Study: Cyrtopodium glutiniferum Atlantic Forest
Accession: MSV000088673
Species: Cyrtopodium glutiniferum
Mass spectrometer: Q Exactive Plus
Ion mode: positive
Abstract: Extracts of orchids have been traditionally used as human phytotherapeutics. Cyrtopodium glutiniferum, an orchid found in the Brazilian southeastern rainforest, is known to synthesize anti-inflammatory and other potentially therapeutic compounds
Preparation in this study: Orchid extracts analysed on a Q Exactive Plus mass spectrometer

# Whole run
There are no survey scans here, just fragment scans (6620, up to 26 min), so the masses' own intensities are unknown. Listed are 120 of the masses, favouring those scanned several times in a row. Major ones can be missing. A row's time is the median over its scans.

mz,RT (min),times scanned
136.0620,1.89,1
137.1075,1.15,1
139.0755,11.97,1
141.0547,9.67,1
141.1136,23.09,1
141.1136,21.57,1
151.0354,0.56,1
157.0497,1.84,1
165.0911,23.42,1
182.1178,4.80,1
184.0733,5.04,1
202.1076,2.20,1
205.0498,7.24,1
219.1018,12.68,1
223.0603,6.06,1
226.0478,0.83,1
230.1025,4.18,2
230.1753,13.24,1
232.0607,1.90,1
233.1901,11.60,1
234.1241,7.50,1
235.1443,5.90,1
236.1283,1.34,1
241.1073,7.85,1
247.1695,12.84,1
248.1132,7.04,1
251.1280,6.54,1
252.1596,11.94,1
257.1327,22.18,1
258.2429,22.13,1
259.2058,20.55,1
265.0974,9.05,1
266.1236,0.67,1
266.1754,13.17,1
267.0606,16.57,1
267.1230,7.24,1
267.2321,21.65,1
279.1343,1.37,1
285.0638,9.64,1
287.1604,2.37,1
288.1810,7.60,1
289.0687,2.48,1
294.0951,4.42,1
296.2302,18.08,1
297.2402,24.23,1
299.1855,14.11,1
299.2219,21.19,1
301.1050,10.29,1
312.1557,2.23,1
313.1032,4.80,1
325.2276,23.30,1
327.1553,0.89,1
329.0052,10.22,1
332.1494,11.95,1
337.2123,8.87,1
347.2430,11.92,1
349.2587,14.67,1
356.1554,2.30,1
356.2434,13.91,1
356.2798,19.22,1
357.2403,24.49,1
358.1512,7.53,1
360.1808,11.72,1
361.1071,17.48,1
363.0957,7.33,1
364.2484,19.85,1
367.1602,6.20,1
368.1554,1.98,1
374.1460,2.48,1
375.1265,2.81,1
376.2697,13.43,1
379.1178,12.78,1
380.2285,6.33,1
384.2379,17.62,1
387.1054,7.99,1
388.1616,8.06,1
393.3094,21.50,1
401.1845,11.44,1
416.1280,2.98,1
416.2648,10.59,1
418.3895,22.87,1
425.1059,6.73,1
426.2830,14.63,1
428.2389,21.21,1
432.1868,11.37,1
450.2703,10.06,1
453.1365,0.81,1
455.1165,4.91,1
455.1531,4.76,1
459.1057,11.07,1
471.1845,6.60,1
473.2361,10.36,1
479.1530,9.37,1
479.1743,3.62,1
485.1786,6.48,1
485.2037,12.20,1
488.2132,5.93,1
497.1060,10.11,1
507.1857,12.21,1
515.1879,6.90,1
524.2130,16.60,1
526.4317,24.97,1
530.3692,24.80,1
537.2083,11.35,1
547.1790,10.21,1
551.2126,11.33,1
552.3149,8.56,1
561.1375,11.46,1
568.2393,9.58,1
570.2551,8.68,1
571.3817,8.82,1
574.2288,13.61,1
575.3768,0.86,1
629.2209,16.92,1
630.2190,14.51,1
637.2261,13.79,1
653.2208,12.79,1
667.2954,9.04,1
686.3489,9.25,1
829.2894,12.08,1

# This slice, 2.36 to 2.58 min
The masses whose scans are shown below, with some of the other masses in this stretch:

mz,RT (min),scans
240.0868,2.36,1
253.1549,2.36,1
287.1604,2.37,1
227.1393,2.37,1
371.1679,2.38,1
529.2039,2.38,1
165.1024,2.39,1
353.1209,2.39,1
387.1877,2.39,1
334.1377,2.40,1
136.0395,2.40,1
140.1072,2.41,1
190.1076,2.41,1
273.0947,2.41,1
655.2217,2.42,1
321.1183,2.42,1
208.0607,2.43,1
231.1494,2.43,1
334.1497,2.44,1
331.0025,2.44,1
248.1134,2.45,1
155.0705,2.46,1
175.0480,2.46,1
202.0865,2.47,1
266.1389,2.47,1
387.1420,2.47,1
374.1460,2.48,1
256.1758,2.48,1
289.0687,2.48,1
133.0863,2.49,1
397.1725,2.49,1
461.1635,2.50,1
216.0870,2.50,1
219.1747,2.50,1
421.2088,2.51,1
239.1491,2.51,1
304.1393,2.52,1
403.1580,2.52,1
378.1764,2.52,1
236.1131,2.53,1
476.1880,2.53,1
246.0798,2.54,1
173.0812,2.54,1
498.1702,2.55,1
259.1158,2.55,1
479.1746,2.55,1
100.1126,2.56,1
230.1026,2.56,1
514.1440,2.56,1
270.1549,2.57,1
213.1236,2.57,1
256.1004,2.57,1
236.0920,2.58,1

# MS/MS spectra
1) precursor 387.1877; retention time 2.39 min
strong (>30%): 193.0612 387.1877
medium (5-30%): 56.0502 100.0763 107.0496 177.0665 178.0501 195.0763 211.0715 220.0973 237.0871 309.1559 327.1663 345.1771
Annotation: Ion C16H27N4O7+, likely [M+H]+ of C16H26N4O7; structure open.
Fragment ions:
387.1877 C16H27N4O7+ (precursor)
237.0871 C11H13N2O4+
220.0973 C12H14NO3+
211.0715 C9H11N2O4+
195.0763 C9H11N2O3+
193.0612 C9H9N2O3+
178.0501 C9H8NO3+
177.0665 C9H9N2O2+
107.0496 C7H7O+
100.0763 C5H10NO+
56.0502 C3H6N+

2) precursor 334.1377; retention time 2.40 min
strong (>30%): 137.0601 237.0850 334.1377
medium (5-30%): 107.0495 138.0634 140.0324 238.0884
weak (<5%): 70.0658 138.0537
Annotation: Best ion formula, uncertain: C14H21N3NaO5+.
Fragment ions:
334.1377 C14H21N3NaO5+ (precursor)
237.0850 C9H14N2NaO4+ loss of C5H7NO
140.0324 C4H7NNaO3+
138.0537 C5H9NNaO2+
137.0601 C8H9O2+
107.0495 C7H7O+
70.0658 C4H8N+

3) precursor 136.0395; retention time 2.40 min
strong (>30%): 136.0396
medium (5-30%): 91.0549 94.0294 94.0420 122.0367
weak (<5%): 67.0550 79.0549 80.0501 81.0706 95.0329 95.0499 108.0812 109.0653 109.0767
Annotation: Ion formula C7H6NO2+; adduct and structure open.

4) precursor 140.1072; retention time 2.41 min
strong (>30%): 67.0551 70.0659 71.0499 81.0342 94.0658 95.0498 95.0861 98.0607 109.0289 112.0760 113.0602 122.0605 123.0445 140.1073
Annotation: Ion formula C8H14NO+; adduct and structure open.
Fragment ions:
140.1073 C8H14NO+ (precursor)
112.0760 C6H10NO+ loss of C2H4
98.0607 C5H8NO+ loss of C3H6
95.0861 C7H11+ loss of CH3NO
95.0498 C6H7O+ loss of C2H7N
94.0658 C6H8N+ loss of C2H6O
81.0342 C5H5O+ loss of C3H9N
71.0499 C4H7O+ loss of C4H7N
70.0659 C4H8N+ loss of C4H6O
67.0551 C5H7+ loss of C3H7NO

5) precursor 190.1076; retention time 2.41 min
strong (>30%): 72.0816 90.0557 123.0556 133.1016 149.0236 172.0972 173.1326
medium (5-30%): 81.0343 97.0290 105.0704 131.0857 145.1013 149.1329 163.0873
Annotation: Best ion formula, uncertain: C8H16NO4+. Much of the strong signal is not assigned to this ion.

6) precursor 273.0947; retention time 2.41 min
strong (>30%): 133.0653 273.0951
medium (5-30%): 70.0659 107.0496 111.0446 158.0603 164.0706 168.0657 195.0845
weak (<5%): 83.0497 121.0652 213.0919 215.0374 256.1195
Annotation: Fragments with one fitting formula: 121.0652 C8H9O+, 111.0446 C6H7O2+, 107.0496 C7H7O+, 83.0497 C5H7O+, 70.0659 C4H8N+.

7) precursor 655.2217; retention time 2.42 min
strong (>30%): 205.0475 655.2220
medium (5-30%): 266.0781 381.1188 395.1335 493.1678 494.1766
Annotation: Ion C28H40NaO16+, likely [M+Na]+ of C28H40O16; structure open.
Fragment ions:
655.2220 C28H40NaO16+ (precursor)
494.1766 C22H31NaO11+•
395.1335 C17H24NaO9+
381.1188 C18H21O9+
266.0781 C11H15NaO6+•
205.0475 C9H10NaO4+

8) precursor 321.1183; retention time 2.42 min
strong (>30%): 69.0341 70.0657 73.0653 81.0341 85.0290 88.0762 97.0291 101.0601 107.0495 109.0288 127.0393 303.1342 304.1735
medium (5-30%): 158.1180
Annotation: Fragments with one fitting formula: 158.1180 C8H16NO2+, 127.0393 C6H7O3+, 109.0288 C6H5O2+, 107.0495 C7H7O+, 101.0601 C5H9O2+, 97.0291 C5H5O2+, 88.0762 C4H10NO+, 85.0290 C4H5O2+, 81.0341 C5H5O+, 73.0653 C4H9O+, 70.0657 C4H8N+, 69.0341 C4H5O+.

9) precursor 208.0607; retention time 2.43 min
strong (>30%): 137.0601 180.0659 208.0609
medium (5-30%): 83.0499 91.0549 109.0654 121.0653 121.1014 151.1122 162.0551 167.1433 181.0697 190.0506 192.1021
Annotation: Ion formula C10H10NO4+; adduct and structure open.
Fragment ions:
208.0609 C10H10NO4+ (precursor)
190.0506 C10H8NO3+ loss of H2O
180.0659 C9H10NO3+ loss of CO
162.0551 C9H8NO2+ loss of CH2O2
137.0601 C8H9O2+ loss of C2HNO2
121.0653 C8H9O+ loss of C2HNO3
109.0654 C7H9O+ loss of C3HNO3
91.0549 C7H7+
83.0499 C5H7O+

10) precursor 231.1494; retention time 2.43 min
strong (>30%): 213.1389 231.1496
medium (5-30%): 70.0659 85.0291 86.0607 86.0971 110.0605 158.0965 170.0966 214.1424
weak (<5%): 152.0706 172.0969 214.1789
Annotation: Ion C14H19N2O+, likely [M+H]+ of C14H18N2O; structure open. Likely class: Indoles and derivatives.
Fragment ions:
231.1496 C14H19N2O+ (precursor)
213.1389 C14H17N2+ loss of H2O
170.0966 C12H12N+ loss of C2H7NO
158.0965 C11H12N+ loss of C3H7NO
110.0605 C6H8NO+
86.0971 C5H12N+
86.0607 C4H8NO+
70.0659 C4H8N+

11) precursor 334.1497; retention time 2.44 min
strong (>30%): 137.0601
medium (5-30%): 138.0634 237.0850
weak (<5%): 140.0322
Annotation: Likely 2-Hydroxy-4-(2-hydroxyethyl)phenyl-beta-D-glucopyranoside, OCCc1ccc(OC2OC(CO)C(O)C(O)C2O)c(O)c1 or a close isomer (C14H20O8, [M+NH4]+). Likely class: Organooxygen compounds.
Candidates for C14H20O8 [M+NH4]+, with the chance of each:
2-Hydroxy-4-(2-hydroxyethyl)phenyl-beta-D-glucopyranoside, OCCc1ccc(OC2OC(CO)C(O)C(O)C2O)c(O)c1 8%
Hydroxytyrosol 1-O-glucoside, OCC1OC(OCCc2ccc(O)c(O)c2)C(O)C(O)C1O 8%
Cimidahurinine, OCCc1ccc(O)c(OC2OC(CO)C(O)C(O)C2O)c1 5%
not listed 79%
Fragment ions:
137.0601 C8H9O2+

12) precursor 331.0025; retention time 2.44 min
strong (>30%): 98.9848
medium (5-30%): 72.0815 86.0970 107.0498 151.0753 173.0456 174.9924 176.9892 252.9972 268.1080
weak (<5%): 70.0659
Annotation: Fragments with one fitting formula: 107.0498 C7H7O+, 86.0970 C5H12N+, 72.0815 C4H10N+.

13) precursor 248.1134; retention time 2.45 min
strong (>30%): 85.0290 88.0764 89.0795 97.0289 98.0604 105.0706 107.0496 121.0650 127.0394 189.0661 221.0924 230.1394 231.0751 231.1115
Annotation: Tentatively Linamarin, CC(C)(C#N)OC1OC(CO)C(O)C(O)C1O or a related isomer (C10H17NO6, [M+H]+).
Fragment ions:
127.0394 C6H7O3+
121.0650 C8H9O+
107.0496 C7H7O+
105.0706 C8H9+
98.0604 C5H8NO+
97.0289 C5H5O2+
88.0764 C4H10NO+
85.0290 C4H5O2+

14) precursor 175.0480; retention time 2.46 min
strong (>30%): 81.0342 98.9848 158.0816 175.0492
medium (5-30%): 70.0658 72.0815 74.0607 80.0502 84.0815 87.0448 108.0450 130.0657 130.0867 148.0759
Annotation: Fragments with one fitting formula: 108.0450 C6H6NO+, 81.0342 C5H5O+, 80.0502 C5H6N+.

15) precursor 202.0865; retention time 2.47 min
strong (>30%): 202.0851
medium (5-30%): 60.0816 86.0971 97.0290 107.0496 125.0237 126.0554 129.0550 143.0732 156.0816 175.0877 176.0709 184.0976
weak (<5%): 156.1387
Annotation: Precursor loses CH2O2 to 156.0816. Formula candidates: C12H12NO2+ 0.93. Under C12H12NO2+: fragment formulas: 176.0709 C10H10NO2+, 156.0816 C11H10N+, 126.0554 C6H8NO2+, 107.0496 C7H7O+, 97.0290 C5H5O2+.

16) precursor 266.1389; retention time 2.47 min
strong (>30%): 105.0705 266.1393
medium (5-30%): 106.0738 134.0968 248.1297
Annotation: Level 3: related to the [M+H]+ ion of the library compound, O=C(O)C(O)C(O)C(O)C(O)CNCCc1ccccc1, with -H2O2 (-34.0055 Da). That gives C14H19NO4 ([M+H]+). The scaffold is a hypothesis.
Fragment ions:
266.1393 C14H20NO4+ (precursor)
248.1297 C14H18NO3+ loss of H2O
134.0968 C9H12N+
105.0705 C8H9+

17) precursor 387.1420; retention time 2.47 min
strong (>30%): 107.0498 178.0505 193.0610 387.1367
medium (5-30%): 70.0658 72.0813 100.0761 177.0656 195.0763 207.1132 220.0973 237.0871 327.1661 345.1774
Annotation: Fragments with one fitting formula: 107.0498 C7H7O+, 100.0761 C5H10NO+, 72.0813 C4H10N+, 70.0658 C4H8N+.

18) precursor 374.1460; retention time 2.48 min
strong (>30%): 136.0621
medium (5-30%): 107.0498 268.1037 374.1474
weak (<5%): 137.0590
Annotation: Ion C17H20N5O5+, likely [M+H]+ of C17H19N5O5; structure open. Likely class: Purine nucleosides.
Fragment ions:
374.1474 C17H20N5O5+ (precursor)
136.0621 C5H6N5+
107.0498 C7H7O+

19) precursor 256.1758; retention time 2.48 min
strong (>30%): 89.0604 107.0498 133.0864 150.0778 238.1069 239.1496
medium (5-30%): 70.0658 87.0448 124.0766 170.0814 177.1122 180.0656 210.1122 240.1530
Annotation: Best ion formula, uncertain: C10H26NO6+.
Fragment ions:
239.1496 C10H23O6+ loss of NH3
177.1122 C8H17O4+
133.0864 C6H13O3+
124.0766 C7H10NO+
107.0498 C7H7O+
89.0604 C4H9O2+
87.0448 C4H7O2+
70.0658 C4H8N+

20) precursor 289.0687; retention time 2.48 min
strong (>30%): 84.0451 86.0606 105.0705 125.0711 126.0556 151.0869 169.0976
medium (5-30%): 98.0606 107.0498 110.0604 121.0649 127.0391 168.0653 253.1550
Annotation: Fragments with one fitting formula: 169.0976 C8H13N2O2+, 151.0869 C8H11N2O+, 127.0391 C6H7O3+, 126.0556 C6H8NO2+, 125.0711 C6H9N2O+, 121.0649 C8H9O+, 110.0604 C6H8NO+, 107.0498 C7H7O+, 105.0705 C8H9+, 98.0606 C5H8NO+, 86.0606 C4H8NO+, 84.0451 C4H6NO+.

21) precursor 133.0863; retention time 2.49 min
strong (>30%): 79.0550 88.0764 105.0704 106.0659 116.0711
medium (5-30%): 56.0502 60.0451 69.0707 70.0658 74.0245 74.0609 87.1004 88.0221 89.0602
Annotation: Precursor loses 3 H2O to 79.0550, CH2O2 + H2O to 69.0707. Fragments with one fitting formula: 89.0602 C4H9O2+, 88.0764 C4H10NO+, 70.0658 C4H8N+.

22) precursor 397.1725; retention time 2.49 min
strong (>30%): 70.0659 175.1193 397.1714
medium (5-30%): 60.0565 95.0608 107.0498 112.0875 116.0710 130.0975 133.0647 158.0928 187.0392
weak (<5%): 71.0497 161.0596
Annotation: Ion C17H25N4O7+, likely [M+H]+ of C17H24N4O7; structure open. Likely class: Carboxylic acids and derivatives.
Candidates for C17H24N4O7 [M+H]+, with the chance of each:
N=C(N)NCCCC(NC(=O)C(O)(CC(=O)O)Cc1ccc(O)cc1)C(=O)O (in silico) 18%
not listed 82%
Fragment ions:
397.1714 C17H25N4O7+ (precursor)
187.0392 C11H7O3+
175.1193 C6H15N4O2+
161.0596 C10H9O2+
158.0928 C6H12N3O2+
133.0647 C9H9O+
130.0975 C5H12N3O+
116.0710 C5H10NO2+
112.0875 C5H10N3+
107.0498 C7H7O+
95.0608 C5H7N2+
71.0497 C4H7O+
70.0659 C4H8N+

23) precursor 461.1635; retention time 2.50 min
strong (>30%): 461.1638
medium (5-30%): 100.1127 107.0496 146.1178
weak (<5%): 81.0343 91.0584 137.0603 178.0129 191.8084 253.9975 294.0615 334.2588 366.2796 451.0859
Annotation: Fragments with one fitting formula: 146.1178 C7H16NO2+, 137.0603 C8H9O2+, 107.0496 C7H7O+, 100.1127 C6H14N+.

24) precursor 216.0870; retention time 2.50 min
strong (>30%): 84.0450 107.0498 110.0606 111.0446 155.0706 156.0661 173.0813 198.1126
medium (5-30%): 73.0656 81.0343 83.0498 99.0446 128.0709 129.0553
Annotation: Ion formula C9H14NO5+; adduct and structure open.
Fragment ions:
173.0813 C8H13O4+ loss of HNCO
156.0661 C7H10NO3+ loss of C2H4O2
155.0706 C8H11O3+ loss of CH3NO2
129.0553 C6H9O3+ loss of C3H5NO2
128.0709 C6H10NO2+ loss of C3H4O3
111.0446 C6H7O2+
110.0606 C6H8NO+
107.0498 C7H7O+
99.0446 C5H7O2+
84.0450 C4H6NO+
83.0498 C5H7O+
81.0343 C5H5O+
73.0656 C4H9O+

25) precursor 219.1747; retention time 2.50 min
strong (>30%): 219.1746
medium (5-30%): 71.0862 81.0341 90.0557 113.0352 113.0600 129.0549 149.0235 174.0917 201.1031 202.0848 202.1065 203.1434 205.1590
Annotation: Fragments with one fitting formula: 81.0341 C5H5O+, 71.0862 C5H11+.

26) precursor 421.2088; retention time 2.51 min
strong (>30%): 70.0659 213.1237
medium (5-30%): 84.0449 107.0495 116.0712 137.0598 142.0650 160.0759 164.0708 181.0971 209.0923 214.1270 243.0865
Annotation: Ion C20H29N4O6+, likely [M+H]+ of C20H28N4O6; structure open. Likely class: Polypeptides.
Candidates for C20H28N4O6 [M+H]+, with the chance of each:
O=C1CCC(C(=O)N2CCCC2C(=O)N2CCCC2C(=O)N2CCCC2C(=O)O)N1 (in silico) 10%
not listed 90%
Fragment ions:
243.0865 C11H15O6+
213.1237 C10H17N2O3+
209.0923 C10H13N2O3+
181.0971 C9H13N2O2+
164.0708 C9H10NO2+
160.0759 C10H10NO+
142.0650 C10H8N+
137.0598 C8H9O2+
116.0712 C5H10NO2+
107.0495 C7H7O+
84.0449 C4H6NO+
70.0659 C4H8N+

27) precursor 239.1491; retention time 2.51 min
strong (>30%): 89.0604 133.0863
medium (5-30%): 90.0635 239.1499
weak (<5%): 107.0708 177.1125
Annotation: Ion formula C10H23O6+; adduct and structure open. Likely class: Organooxygen compounds.
Fragment ions:
239.1499 C10H23O6+ (precursor)
177.1125 C8H17O4+ loss of C2H6O2
133.0863 C6H13O3+
107.0708 C4H11O3+
89.0604 C4H9O2+

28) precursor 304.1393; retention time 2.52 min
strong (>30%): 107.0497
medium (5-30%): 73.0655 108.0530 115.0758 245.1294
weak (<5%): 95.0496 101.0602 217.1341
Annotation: Ion C13H22NO7+, likely [M+NH4]+ of C13H18O7; structure open. Likely class: Organooxygen compounds.
Candidates for C13H18O7 [M+NH4]+, with the chance of each:
Salicin, OCc1ccccc1OC1OC(CO)C(O)C(O)C1O 25%
2-hydroxybenzyl beta-d-glucopyranoside, OCC1OC(OCc2ccccc2O)C(O)C(O)C1O 3%
OCc1ccccc1OC1C(CO)OC(O)C(O)C1O 3%
not listed 69%
Fragment ions:
115.0758 C6H11O2+
107.0497 C7H7O+
101.0602 C5H9O2+
95.0496 C6H7O+
73.0655 C4H9O+

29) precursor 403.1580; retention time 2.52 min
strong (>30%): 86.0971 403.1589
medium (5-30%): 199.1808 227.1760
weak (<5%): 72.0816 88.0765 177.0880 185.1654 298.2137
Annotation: Fragments with one fitting formula: 88.0765 C4H10NO+, 86.0971 C5H12N+.

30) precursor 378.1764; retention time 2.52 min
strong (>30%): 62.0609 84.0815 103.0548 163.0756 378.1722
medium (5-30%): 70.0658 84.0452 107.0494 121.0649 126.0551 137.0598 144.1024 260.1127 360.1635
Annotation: Best ion formula, uncertain: C16H28NO9+.
Fragment ions:
163.0756 C10H11O2+
144.1024 C7H14NO2+
137.0598 C8H9O2+
126.0551 C6H8NO2+
121.0649 C8H9O+
107.0494 C7H7O+
103.0548 C8H7+
84.0815 C5H10N+
84.0452 C4H6NO+
70.0658 C4H8N+
62.0609 C2H8NO+

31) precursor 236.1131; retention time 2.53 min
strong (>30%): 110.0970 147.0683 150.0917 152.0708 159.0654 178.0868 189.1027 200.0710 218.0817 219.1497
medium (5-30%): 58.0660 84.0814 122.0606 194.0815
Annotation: Best ion formula, uncertain: C9H18NO6+.

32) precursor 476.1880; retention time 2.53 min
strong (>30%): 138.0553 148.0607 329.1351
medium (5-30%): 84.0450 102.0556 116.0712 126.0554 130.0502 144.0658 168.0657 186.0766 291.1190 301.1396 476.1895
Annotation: [M+H]+ of C19H29N3O11. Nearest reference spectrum (anNAM)-Ae, CC(=O)NC1C2OCC(O2)C(O)C1OC(C)C(=O)NC(C)C(=O)NC(CCC(=O)O)C(=O)O; the fit is partial, so an isomer is as likely. (Organic acids and derivatives > Carboxylic acids and derivatives).
Fragment ions:
476.1895 C19H30N3O11+ (precursor)
329.1351 C14H21N2O7+
186.0766 C8H12NO4+
168.0657 C8H10NO3+
148.0607 C5H10NO4+
144.0658 C6H10NO3+
138.0553 C7H8NO2+
130.0502 C5H8NO3+
126.0554 C6H8NO2+
116.0712 C5H10NO2+
102.0556 C4H8NO2+

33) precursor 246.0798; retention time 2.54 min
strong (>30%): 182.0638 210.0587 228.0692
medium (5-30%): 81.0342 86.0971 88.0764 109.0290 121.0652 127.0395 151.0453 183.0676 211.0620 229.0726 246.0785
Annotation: Ion C10H16NO4S+, likely [M+H]+ of C10H15NO4S; structure open.
Candidates for C10H15NO4S [M+H]+, with the chance of each:
O=C(O)CCCCC1SCC2NC(=O)OC21 17%
O=C(O)CCCCC(=O)NC1CCSC1=O (in silico) 5%
not listed 78%
Fragment ions:
246.0785 C10H16NO4S+ (precursor)
228.0692 C10H14NO3S+ loss of H2O
210.0587 C10H12NO2S+ loss of 2 H2O
182.0638 C9H12NOS+ loss of CH2O2 + H2O
127.0395 C6H7O3+
121.0652 C8H9O+
109.0290 C6H5O2+
88.0764 C4H10NO+
86.0971 C5H12N+
81.0342 C5H5O+

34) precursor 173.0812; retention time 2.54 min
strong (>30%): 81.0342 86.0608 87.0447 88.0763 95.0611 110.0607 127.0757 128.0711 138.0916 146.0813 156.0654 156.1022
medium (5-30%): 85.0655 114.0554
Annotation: The ion at 87.0447 would be the monomer if this is a proton-bound dimer. Precursor loses CH2O2 to 127.0757. Fragments with one fitting formula: 138.0916 C8H12NO+, 128.0711 C6H10NO2+, 127.0757 C7H11O2+, 114.0554 C5H8NO2+, 110.0607 C6H8NO+, 95.0611 C5H7N2+, 87.0447 C4H7O2+, 85.0655 C5H9O+, 81.0342 C5H5O+.

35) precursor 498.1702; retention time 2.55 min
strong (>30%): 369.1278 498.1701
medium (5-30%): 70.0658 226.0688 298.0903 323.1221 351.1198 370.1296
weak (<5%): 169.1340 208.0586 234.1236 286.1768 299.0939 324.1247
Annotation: Appears at about the same time as scan 32, and together they fit one molecule, C19H29N3O11, as [M+H]+ there and [M+Na]+ here. [M+Na]+ of C19H29N3O11: (anNAM)-Ae, CC(=O)NC1C2OCC(O2)C(O)C1OC(C)C(=O)NC(C)C(=O)NC(CCC(=O)O)C(=O)O, or an isomer much like it. Likely class: Carboxylic acids and derivatives.
Candidates for C19H29N3O11 [M+Na]+, with the chance of each:
(anNAM)-Ae, CC(=O)NC1C2OCC(O2)C(O)C1OC(C)C(=O)NC(C)C(=O)NC(CCC(=O)O)C(=O)O 43%
not listed 57%
Fragment ions:
498.1701 C19H29N3NaO11+ (precursor)
369.1278 C14H22N2NaO8+
351.1198 C16H19N2O7+
323.1221 C13H20N2NaO6+
286.1768 C13H24N3O4+
208.0586 C8H11NNaO4+
169.1340 C9H17N2O+
70.0658 C4H8N+

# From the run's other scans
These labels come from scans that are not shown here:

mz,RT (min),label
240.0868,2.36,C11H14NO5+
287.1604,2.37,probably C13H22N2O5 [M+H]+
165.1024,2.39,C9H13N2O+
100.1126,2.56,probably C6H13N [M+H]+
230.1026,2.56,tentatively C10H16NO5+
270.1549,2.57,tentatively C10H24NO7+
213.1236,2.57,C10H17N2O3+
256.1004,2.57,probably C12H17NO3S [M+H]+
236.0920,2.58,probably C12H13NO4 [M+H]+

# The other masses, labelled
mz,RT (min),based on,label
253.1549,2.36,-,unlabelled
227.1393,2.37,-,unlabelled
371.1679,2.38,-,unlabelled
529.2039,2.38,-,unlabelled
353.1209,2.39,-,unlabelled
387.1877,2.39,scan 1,probably C16H26N4O7 [M+H]+
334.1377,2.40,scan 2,tentatively C14H21N3NaO5+
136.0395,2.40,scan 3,probably C7H6NO2+
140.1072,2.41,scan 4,C8H14NO+
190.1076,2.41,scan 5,tentatively C8H16NO4+ (the spectrum may be mixed)
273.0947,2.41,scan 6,unlabelled
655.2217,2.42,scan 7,probably C28H40O16 [M+Na]+
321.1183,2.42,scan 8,unlabelled
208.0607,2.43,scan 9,C10H10NO4+
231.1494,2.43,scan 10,probably C14H18N2O [M+H]+
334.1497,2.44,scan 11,"likely 2-Hydroxy-4-(2-hydroxyethyl)phenyl-beta-D-glucopyranoside or an isomer, C14H20O8 [M+NH4]+"
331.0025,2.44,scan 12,unlabelled
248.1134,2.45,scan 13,"tentatively Linamarin or an isomer, C10H17NO6 [M+H]+"
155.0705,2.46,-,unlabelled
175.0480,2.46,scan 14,unlabelled
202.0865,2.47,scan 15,unlabelled
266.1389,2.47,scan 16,probably C14H19NO4 [M+H]+
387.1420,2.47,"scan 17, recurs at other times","unlabelled (perhaps background, or a peak's tail)"
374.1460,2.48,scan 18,probably C17H19N5O5 [M+H]+
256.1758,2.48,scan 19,tentatively C10H26NO6+
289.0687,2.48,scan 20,unlabelled
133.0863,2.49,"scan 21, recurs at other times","unlabelled (perhaps background, or a peak's tail)"
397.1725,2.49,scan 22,probably C17H24N4O7 [M+H]+
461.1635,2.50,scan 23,unlabelled
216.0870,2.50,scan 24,C9H14NO5+
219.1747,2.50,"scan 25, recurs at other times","unlabelled (perhaps background, or a peak's tail)"
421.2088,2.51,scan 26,probably C20H28N4O6 [M+H]+
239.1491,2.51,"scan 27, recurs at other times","C10H23O6+ (perhaps background, or a peak's tail)"
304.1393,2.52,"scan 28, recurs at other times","probably C13H18O7 [M+NH4]+ (perhaps background, or a peak's tail)"
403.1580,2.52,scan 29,unlabelled
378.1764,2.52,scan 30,tentatively C16H28NO9+
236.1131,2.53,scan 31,tentatively C9H18NO6+
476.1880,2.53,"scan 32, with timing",probably [M+H]+ of the molecule that gives 498.1702 ((anNAM)-Ae or an isomer)
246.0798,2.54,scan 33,probably C10H15NO4S [M+H]+
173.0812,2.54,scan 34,unlabelled
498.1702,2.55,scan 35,"(anNAM)-Ae or an isomer, C19H29N3O11 [M+Na]+"
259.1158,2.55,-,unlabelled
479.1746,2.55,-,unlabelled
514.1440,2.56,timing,probably [M+K]+ of the molecule that gives 498.1702 ((anNAM)-Ae or an isomer)

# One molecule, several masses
- At 2.55 min, 3 masses probably come from one molecule, (anNAM)-Ae or an isomer (C19H29N3O11): 498.1702 [M+Na]+, 476.1880 [M+H]+ and 514.1440 [M+K]+.